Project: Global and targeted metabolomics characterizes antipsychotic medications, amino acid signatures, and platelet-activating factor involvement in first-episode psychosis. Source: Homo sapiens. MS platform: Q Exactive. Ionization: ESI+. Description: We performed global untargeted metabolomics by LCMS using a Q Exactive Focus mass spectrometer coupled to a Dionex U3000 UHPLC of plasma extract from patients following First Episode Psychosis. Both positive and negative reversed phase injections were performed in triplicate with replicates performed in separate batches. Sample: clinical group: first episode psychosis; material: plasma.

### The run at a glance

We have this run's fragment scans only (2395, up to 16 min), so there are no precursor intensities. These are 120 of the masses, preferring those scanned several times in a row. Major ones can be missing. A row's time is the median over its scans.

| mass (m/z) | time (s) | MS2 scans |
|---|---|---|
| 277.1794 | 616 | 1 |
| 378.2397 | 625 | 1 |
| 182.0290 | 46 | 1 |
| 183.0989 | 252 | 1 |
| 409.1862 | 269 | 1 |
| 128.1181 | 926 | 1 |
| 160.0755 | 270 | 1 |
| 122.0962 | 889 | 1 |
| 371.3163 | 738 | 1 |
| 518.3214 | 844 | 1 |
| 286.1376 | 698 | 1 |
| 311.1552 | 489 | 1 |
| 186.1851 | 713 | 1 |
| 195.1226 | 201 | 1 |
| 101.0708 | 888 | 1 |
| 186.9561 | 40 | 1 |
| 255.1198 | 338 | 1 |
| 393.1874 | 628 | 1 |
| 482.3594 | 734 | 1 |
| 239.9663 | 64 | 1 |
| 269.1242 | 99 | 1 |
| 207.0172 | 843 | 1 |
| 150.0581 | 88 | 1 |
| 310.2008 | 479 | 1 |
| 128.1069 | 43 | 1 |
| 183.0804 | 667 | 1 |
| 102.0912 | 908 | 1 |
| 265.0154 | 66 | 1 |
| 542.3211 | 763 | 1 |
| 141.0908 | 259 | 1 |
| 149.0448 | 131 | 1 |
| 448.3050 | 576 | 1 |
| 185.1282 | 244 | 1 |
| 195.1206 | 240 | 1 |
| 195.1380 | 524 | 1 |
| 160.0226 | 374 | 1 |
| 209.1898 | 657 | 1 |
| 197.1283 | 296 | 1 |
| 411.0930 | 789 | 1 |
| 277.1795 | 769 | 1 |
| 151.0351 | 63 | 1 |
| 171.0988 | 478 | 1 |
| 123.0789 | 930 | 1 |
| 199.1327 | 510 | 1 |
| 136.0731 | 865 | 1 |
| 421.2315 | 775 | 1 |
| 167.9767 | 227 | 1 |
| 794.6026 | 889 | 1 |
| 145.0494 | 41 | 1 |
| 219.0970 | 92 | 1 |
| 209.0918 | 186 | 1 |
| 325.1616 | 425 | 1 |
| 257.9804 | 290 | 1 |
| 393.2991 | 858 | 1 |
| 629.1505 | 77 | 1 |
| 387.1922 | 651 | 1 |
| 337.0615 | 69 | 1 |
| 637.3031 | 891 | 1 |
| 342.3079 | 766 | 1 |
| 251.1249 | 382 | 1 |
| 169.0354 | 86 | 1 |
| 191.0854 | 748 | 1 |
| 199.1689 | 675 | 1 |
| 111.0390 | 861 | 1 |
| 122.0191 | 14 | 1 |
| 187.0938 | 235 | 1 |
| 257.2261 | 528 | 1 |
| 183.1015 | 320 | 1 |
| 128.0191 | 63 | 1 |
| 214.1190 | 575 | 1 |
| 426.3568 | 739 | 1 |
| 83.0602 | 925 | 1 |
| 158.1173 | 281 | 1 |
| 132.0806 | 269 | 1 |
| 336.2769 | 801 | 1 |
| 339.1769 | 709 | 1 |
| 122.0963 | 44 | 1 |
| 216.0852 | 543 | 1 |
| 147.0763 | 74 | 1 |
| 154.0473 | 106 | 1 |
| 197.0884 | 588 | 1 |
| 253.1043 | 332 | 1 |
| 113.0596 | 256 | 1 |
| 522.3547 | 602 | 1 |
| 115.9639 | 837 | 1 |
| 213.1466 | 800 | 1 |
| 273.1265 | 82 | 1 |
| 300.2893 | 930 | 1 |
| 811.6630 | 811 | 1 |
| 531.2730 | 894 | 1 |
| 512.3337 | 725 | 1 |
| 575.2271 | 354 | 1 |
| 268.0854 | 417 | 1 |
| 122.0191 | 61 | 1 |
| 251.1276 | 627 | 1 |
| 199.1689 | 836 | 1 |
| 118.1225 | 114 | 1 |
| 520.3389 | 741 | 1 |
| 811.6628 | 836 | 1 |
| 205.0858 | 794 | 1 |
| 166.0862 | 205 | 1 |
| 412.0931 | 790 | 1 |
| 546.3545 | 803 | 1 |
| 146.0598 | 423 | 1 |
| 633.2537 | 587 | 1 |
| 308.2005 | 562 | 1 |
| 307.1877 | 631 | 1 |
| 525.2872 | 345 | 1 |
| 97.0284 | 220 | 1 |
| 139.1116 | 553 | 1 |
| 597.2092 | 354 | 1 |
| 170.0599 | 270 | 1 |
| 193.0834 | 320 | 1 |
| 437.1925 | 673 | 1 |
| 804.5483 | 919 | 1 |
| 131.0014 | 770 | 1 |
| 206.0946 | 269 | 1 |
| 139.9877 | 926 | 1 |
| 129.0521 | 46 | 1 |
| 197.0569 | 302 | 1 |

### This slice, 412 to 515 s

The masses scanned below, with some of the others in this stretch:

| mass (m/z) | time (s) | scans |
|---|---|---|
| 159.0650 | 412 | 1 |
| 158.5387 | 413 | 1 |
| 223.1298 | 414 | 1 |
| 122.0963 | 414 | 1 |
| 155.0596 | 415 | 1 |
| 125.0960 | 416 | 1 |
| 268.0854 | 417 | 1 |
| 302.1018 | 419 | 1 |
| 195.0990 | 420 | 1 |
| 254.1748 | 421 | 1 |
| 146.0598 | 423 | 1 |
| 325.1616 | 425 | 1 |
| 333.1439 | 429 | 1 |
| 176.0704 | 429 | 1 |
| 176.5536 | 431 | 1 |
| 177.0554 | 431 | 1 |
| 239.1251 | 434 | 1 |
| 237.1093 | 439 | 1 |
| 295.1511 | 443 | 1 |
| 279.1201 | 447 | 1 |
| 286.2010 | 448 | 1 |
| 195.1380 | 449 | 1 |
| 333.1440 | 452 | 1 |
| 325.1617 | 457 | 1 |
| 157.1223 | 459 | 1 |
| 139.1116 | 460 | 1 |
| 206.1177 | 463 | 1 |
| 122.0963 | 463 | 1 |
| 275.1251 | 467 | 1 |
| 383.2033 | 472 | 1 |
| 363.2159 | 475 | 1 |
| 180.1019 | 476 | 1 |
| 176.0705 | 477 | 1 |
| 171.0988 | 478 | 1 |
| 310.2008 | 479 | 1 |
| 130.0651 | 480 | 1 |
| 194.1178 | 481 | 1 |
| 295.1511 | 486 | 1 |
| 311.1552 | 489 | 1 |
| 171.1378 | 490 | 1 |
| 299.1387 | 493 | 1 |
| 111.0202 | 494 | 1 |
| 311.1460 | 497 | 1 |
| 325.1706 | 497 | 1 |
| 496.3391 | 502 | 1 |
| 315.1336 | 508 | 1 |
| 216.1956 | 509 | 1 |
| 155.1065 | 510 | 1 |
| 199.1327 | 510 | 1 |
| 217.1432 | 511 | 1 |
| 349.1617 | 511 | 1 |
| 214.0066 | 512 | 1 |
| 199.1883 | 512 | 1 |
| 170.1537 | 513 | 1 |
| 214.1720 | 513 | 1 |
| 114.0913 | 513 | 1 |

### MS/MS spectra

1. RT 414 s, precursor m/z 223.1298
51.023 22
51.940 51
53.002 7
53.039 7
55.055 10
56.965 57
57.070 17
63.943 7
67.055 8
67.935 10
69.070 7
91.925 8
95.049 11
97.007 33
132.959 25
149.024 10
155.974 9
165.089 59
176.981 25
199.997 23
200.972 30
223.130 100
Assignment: Ion formula probably C11H20NaO3+. The call may need more than this one scan. Some main peaks are unassigned, so the spectrum may be mixed.

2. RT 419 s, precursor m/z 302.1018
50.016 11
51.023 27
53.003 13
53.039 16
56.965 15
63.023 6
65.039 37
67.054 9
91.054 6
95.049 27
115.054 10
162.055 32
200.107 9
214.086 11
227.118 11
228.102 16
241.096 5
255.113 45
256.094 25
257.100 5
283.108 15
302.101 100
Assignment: Ion formula probably C16H16NO5+. Confidence 0.54.
Peaks: 302.101 C16H16NO5+ precursor; 228.102 C14H14NO2+; 214.086 C13H12NO2+; 200.107 C13H14NO+; 162.055 C9H8NO2+; 115.054 C9H7+; 95.049 C6H7O+; 91.054 C7H7+; 67.054 C5H7+; 65.039 C5H5+; 63.023 C5H3+; 53.039 C4H5+; 53.003 C3HO+; 51.023 C4H3+; 50.016 C4H2+•

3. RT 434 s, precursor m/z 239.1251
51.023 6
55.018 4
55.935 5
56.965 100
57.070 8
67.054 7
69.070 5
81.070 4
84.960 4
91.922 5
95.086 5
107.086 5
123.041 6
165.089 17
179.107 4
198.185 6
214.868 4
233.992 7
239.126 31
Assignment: Ion formula probably C11H20NaO4+. The call may need more than this one scan. Some main peaks are unassigned, so the spectrum may be mixed.

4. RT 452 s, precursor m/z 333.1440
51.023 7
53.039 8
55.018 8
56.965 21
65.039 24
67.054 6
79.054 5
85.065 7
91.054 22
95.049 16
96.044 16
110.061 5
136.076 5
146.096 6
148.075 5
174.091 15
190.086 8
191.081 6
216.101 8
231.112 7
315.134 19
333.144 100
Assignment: Ion formula C17H21N2O5+; adduct and structure open. Confidence 0.90.
Peaks: 333.144 C17H21N2O5+ precursor; 315.134 C17H19N2O4+; 231.112 C13H15N2O2+; 216.101 C13H14NO2+; 191.081 C10H11N2O2+; 190.086 C11H12NO2+; 174.091 C11H12NO+; 148.075 C9H10NO+; 146.096 C10H12N+; 136.076 C8H10NO+; 110.061 C6H8NO+; 96.044 C5H6NO+; 95.049 C6H7O+; 91.054 C7H7+; 85.065 C5H9O+; 79.054 C6H7+; 67.054 C5H7+; 65.039 C5H5+; 55.018 C3H3O+; 53.039 C4H5+; 51.023 C4H3+

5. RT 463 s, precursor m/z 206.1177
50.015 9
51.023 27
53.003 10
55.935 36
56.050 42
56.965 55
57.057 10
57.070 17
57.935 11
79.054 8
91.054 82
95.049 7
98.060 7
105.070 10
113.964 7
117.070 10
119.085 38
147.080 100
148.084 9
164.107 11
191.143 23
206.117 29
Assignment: Ion formula C12H16NO2+; adduct and structure open. Confidence 0.98.
Peaks: 206.117 C12H16NO2+ precursor; 164.107 C10H14NO+; 147.080 C10H11O+; 119.085 C9H11+; 117.070 C9H9+; 105.070 C8H9+; 98.060 C5H8NO+; 95.049 C6H7O+; 91.054 C7H7+; 79.054 C6H7+; 57.070 C4H9+; 56.050 C3H6N+; 53.003 C3HO+; 51.023 C4H3+

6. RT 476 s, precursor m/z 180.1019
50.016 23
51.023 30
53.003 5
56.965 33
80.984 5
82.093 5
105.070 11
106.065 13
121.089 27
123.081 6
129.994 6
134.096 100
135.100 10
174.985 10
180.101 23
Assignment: C10H14NO2+; most likely C10H13NO2 as [M+H]+. No structure assigned. Confidence 0.95.
Possible structures for C10H13NO2 [M+H]+ (probability): 0.23 fusaric acid, CCCCc1ccc(C(=O)O)nc1; 0.77 other
Peaks: 180.101 C10H14NO2+ precursor; 134.096 C9H12N+; 123.081 C8H11O+; 121.089 C8H11N+•; 106.065 C7H8N+; 105.070 C8H9+; 53.003 C3HO+; 51.023 C4H3+; 50.016 C4H2+•

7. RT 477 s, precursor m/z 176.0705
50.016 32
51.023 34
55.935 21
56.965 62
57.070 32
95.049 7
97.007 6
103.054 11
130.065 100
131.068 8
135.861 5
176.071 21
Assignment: C10H10NO2+; most likely C10H9NO2 as [M+H]+. No structure assigned. Confidence 0.99.
Possible structures for C10H9NO2 [M+H]+ (probability): 0.39 Indole-3-acetic acid, O=C(O)Cc1c[nH]c2ccccc12; 0.61 other
Peaks: 176.071 C10H10NO2+ precursor; 130.065 C9H8N+; 103.054 C8H7+; 95.049 C6H7O+; 51.023 C4H3+; 50.016 C4H2+•

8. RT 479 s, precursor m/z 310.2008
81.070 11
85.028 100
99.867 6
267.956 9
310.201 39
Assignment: Ion formula C17H28NO4+; adduct and structure open. Confidence 0.95.
Peaks: 310.201 C17H28NO4+ precursor; 85.028 C4H5O2+; 81.070 C6H9+

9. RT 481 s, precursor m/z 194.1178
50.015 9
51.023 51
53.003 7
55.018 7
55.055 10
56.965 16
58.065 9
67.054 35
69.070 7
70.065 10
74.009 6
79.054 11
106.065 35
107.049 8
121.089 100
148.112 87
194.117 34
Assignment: C11H16NO2+; most likely C11H15NO2 as [M+H]+. No structure assigned. Confidence 0.97. Likely class: Carboxylic acids and derivatives.
Peaks: 194.117 C11H16NO2+ precursor; 148.112 C10H14N+; 121.089 C8H11N+•; 107.049 C7H7O+; 106.065 C7H8N+; 79.054 C6H7+; 70.065 C4H8N+; 69.070 C5H9+; 67.054 C5H7+; 58.065 C3H8N+; 55.055 C4H7+; 55.018 C3H3O+; 53.003 C3HO+; 51.023 C4H3+

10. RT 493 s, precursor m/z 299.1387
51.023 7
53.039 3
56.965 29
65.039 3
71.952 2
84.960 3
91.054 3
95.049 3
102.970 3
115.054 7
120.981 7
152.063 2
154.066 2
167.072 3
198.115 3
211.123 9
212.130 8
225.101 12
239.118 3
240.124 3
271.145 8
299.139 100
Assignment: Ion formula probably C17H19N2O3+. This ion alone may not settle the call. Confidence 0.58.
Peaks: 299.139 C17H19N2O3+ precursor; 271.145 C16H19N2O2+; 239.118 C15H15N2O+; 225.101 C14H13N2O+; 212.130 C14H16N2+•; 211.123 C14H15N2+; 198.115 C13H14N2+•; 154.066 C11H8N+; 115.054 C9H7+; 95.049 C6H7O+; 91.054 C7H7+; 65.039 C5H5+; 53.039 C4H5+; 51.023 C4H3+

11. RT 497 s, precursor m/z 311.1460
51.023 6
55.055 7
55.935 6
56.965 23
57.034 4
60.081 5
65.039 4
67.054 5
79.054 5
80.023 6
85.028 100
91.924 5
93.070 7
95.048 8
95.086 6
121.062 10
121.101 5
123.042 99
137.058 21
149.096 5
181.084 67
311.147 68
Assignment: Ion formula probably C14H24NaO6+. A better scan would help confirm this. Confidence 0.66.
Peaks: 311.147 C14H24NaO6+ precursor; 181.084 C8H14NaO3+; 149.096 C10H13O+; 137.058 C6H10NaO2+; 123.042 C5H8NaO2+; 121.101 C9H13+; 121.062 C6H10NaO+; 95.086 C7H11+; 95.048 C6H7O+; 93.070 C7H9+; 85.028 C4H5O2+; 79.054 C6H7+; 67.054 C5H7+; 65.039 C5H5+; 57.034 C3H5O+; 55.055 C4H7+; 51.023 C4H3+

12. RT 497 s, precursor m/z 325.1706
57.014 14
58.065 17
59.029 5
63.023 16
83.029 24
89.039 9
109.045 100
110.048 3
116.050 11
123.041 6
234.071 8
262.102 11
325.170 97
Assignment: Formula C20H21FN2O, ion [M+H]+. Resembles Citalopram (CN(C)CCCC1(c2ccc(F)cc2)OCc2cc(C#N)ccc21) but not peak for peak; possibly an isomer. (Benzenoids > Benzene and substituted derivatives).
Peaks: 325.170 C20H22FN2O+ precursor; 262.102 C18H13FN+; 109.045 C7H6F+; 89.039 C7H5+; 83.029 C5H4F+

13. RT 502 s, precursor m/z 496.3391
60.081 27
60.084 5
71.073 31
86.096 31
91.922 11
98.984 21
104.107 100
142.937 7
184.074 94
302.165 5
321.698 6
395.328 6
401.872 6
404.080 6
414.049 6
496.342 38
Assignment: Lipid: LPC 16:0 (C24H50NO7P, [M+H]+).
Peaks: 496.342 C24H51NO7P+ precursor; 395.328 C21H48O4P+; 184.074 C5H15NO4P+; 104.107 C5H14NO+; 98.984 H4O4P+; 86.096 C5H12N+; 60.081 C3H10N+

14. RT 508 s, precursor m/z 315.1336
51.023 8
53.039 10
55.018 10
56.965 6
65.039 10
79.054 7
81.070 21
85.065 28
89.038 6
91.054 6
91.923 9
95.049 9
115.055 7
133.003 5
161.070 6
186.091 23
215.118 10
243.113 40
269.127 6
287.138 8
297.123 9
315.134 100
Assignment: Ion formula C17H19N2O4+; adduct and structure open. Confidence 0.98.
Peaks: 315.134 C17H19N2O4+ precursor; 297.123 C17H17N2O3+; 287.138 C16H19N2O3+; 269.127 C16H17N2O2+; 243.113 C14H15N2O2+; 215.118 C13H15N2O+; 186.091 C12H12NO+; 161.070 C9H9N2O+; 115.055 C9H7+; 95.049 C6H7O+; 91.054 C7H7+; 89.038 C7H5+; 85.065 C5H9O+; 81.070 C6H9+; 79.054 C6H7+; 65.039 C5H5+; 55.018 C3H3O+; 53.039 C4H5+; 51.023 C4H3+

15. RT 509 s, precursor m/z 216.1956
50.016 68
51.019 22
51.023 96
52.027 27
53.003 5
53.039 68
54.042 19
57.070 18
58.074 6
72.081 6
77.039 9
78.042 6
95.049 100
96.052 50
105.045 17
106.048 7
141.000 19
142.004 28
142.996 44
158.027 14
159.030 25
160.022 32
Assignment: Ion formula C12H26NO2+; adduct and structure open. This ion alone may not settle the call. Confidence 0.94.
Peaks: 95.049 C6H7O+; 77.039 C6H5+; 57.070 C4H9+; 53.039 C4H5+; 53.003 C3HO+; 51.023 C4H3+; 50.016 C4H2+•

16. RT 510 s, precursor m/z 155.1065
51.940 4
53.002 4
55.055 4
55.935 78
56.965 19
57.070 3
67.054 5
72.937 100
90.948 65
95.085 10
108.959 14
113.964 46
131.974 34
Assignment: Ion formula probably C9H15O2+. Some main peaks are unassigned, so the spectrum may be mixed.

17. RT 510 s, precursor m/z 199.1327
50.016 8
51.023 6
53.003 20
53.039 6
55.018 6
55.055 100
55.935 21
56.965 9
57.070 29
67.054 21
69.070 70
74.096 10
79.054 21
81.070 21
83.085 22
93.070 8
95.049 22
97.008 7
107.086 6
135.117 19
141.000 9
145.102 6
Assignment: Ion formula C11H19O3+; adduct and structure open. Confidence 0.99.
Peaks: 135.117 C10H15+; 107.086 C8H11+; 95.049 C6H7O+; 93.070 C7H9+; 83.085 C6H11+; 81.070 C6H9+; 79.054 C6H7+; 69.070 C5H9+; 67.054 C5H7+; 57.070 C4H9+; 55.055 C4H7+; 55.018 C3H3O+; 53.039 C4H5+; 53.003 C3HO+; 51.023 C4H3+

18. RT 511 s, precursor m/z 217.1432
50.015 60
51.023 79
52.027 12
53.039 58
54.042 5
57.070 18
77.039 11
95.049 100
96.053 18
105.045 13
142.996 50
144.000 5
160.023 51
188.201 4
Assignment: C11H21O4+; most likely C11H20O4 as [M+H]+. No structure assigned. Confidence 0.85.
Peaks: 95.049 C6H7O+; 77.039 C6H5+; 57.070 C4H9+; 53.039 C4H5+; 51.023 C4H3+; 50.015 C4H2+•

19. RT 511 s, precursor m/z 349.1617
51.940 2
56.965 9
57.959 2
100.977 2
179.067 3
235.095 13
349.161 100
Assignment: Ion formula probably C17H26NaO6+. Confidence 0.50.
Peaks: 349.161 C17H26NaO6+ precursor; 235.095 C11H16NaO4+; 179.067 C8H12NaO3+

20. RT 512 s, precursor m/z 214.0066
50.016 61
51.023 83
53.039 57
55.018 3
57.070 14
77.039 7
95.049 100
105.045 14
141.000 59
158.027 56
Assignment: No annotation.

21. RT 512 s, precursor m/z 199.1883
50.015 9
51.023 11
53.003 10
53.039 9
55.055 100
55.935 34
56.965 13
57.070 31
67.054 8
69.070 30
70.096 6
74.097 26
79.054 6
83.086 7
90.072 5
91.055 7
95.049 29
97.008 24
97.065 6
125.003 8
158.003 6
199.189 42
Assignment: C12H24NO+; most likely C12H23NO as [M+H]+. No structure assigned. The selected precursor is its M+1 isotope peak. Confidence 0.92.

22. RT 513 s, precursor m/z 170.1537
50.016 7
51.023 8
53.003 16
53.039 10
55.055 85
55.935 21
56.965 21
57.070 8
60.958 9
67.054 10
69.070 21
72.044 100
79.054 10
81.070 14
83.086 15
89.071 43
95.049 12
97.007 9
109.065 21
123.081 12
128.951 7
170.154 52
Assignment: C10H20NO+; most likely C10H19NO as [M+H]+. No structure assigned. Confidence 0.78.
Peaks: 170.154 C10H20NO+ precursor; 83.086 C6H11+; 81.070 C6H9+; 79.054 C6H7+; 72.044 C3H6NO+; 69.070 C5H9+; 67.054 C5H7+; 57.070 C4H9+; 55.055 C4H7+; 53.039 C4H5+; 53.003 C3HO+; 51.023 C4H3+

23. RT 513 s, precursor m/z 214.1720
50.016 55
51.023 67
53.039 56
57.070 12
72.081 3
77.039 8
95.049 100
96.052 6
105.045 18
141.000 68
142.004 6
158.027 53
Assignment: Not annotated.

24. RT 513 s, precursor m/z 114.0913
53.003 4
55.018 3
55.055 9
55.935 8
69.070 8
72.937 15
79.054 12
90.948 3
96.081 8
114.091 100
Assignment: Ion formula C6H12NO+; adduct and structure open. Confidence 1.00.
Peaks: 114.091 C6H12NO+ precursor; 96.081 C6H10N+; 79.054 C6H7+; 69.070 C5H9+; 55.055 C4H7+; 55.018 C3H3O+; 53.003 C3HO+

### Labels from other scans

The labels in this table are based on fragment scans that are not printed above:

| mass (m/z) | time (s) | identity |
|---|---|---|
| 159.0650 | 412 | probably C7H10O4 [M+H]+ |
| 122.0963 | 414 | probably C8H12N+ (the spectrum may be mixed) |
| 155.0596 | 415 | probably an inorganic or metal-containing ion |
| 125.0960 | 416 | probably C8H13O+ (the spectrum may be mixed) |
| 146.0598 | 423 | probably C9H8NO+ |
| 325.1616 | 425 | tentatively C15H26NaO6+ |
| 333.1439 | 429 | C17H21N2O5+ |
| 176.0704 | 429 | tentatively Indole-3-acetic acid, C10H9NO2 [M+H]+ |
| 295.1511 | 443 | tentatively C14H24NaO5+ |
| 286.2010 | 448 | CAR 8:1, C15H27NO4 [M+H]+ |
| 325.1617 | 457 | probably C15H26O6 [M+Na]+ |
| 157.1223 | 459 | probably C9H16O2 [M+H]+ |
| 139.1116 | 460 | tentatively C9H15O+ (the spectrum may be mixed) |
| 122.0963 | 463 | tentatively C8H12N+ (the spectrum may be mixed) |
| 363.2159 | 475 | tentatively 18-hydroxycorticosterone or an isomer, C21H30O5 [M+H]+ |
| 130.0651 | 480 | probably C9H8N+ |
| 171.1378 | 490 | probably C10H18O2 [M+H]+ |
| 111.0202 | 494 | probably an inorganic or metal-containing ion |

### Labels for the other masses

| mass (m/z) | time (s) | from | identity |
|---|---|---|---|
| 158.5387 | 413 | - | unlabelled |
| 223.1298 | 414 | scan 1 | tentatively C11H20NaO3+ (the spectrum may be mixed) |
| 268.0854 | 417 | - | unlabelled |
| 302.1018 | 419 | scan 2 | tentatively C16H16NO5+ |
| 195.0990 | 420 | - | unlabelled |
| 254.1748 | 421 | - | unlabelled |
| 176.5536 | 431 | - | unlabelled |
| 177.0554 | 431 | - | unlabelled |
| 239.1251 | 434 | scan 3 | tentatively C11H20NaO4+ (the spectrum may be mixed) |
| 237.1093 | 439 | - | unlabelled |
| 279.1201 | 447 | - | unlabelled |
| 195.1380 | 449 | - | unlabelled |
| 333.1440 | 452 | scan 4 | C17H21N2O5+ |
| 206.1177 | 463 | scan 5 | C12H16NO2+ |
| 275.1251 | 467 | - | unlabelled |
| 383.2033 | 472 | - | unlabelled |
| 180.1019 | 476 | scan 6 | probably C10H13NO2 [M+H]+ |
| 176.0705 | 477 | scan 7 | probably C10H9NO2 [M+H]+ |
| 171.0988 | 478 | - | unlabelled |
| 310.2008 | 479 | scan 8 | C17H28NO4+ |
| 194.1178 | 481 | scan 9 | probably C11H15NO2 [M+H]+ |
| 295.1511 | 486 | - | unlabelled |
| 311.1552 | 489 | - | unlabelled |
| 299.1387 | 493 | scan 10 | tentatively C17H19N2O3+ |
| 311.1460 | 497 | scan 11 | tentatively C14H24NaO6+ |
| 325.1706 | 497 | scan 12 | tentatively Citalopram or an isomer, C20H21FN2O [M+H]+ |
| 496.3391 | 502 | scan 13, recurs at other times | LPC 16:0, C24H50NO7P [M+H]+ (perhaps background, or a peak's tail) |
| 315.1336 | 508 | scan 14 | C17H19N2O4+ |
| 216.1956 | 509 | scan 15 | probably C12H26NO2+ |
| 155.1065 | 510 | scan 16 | tentatively C9H15O2+ (the spectrum may be mixed) |
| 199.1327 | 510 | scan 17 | C11H19O3+ |
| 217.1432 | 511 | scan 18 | probably C11H20O4 [M+H]+ |
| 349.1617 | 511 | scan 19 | tentatively C17H26NaO6+ |
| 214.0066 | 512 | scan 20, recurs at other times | unlabelled (perhaps background, or a peak's tail) |
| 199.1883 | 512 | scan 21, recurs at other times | perhaps an isotope peak of C12H24NO+ (perhaps background, or a peak's tail) |
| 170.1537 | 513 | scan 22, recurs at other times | probably C10H19NO [M+H]+ (perhaps background, or a peak's tail) |
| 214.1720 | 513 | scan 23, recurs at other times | unlabelled (perhaps background, or a peak's tail) |
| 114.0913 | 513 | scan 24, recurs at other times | C6H12NO+ (perhaps background, or a peak's tail) |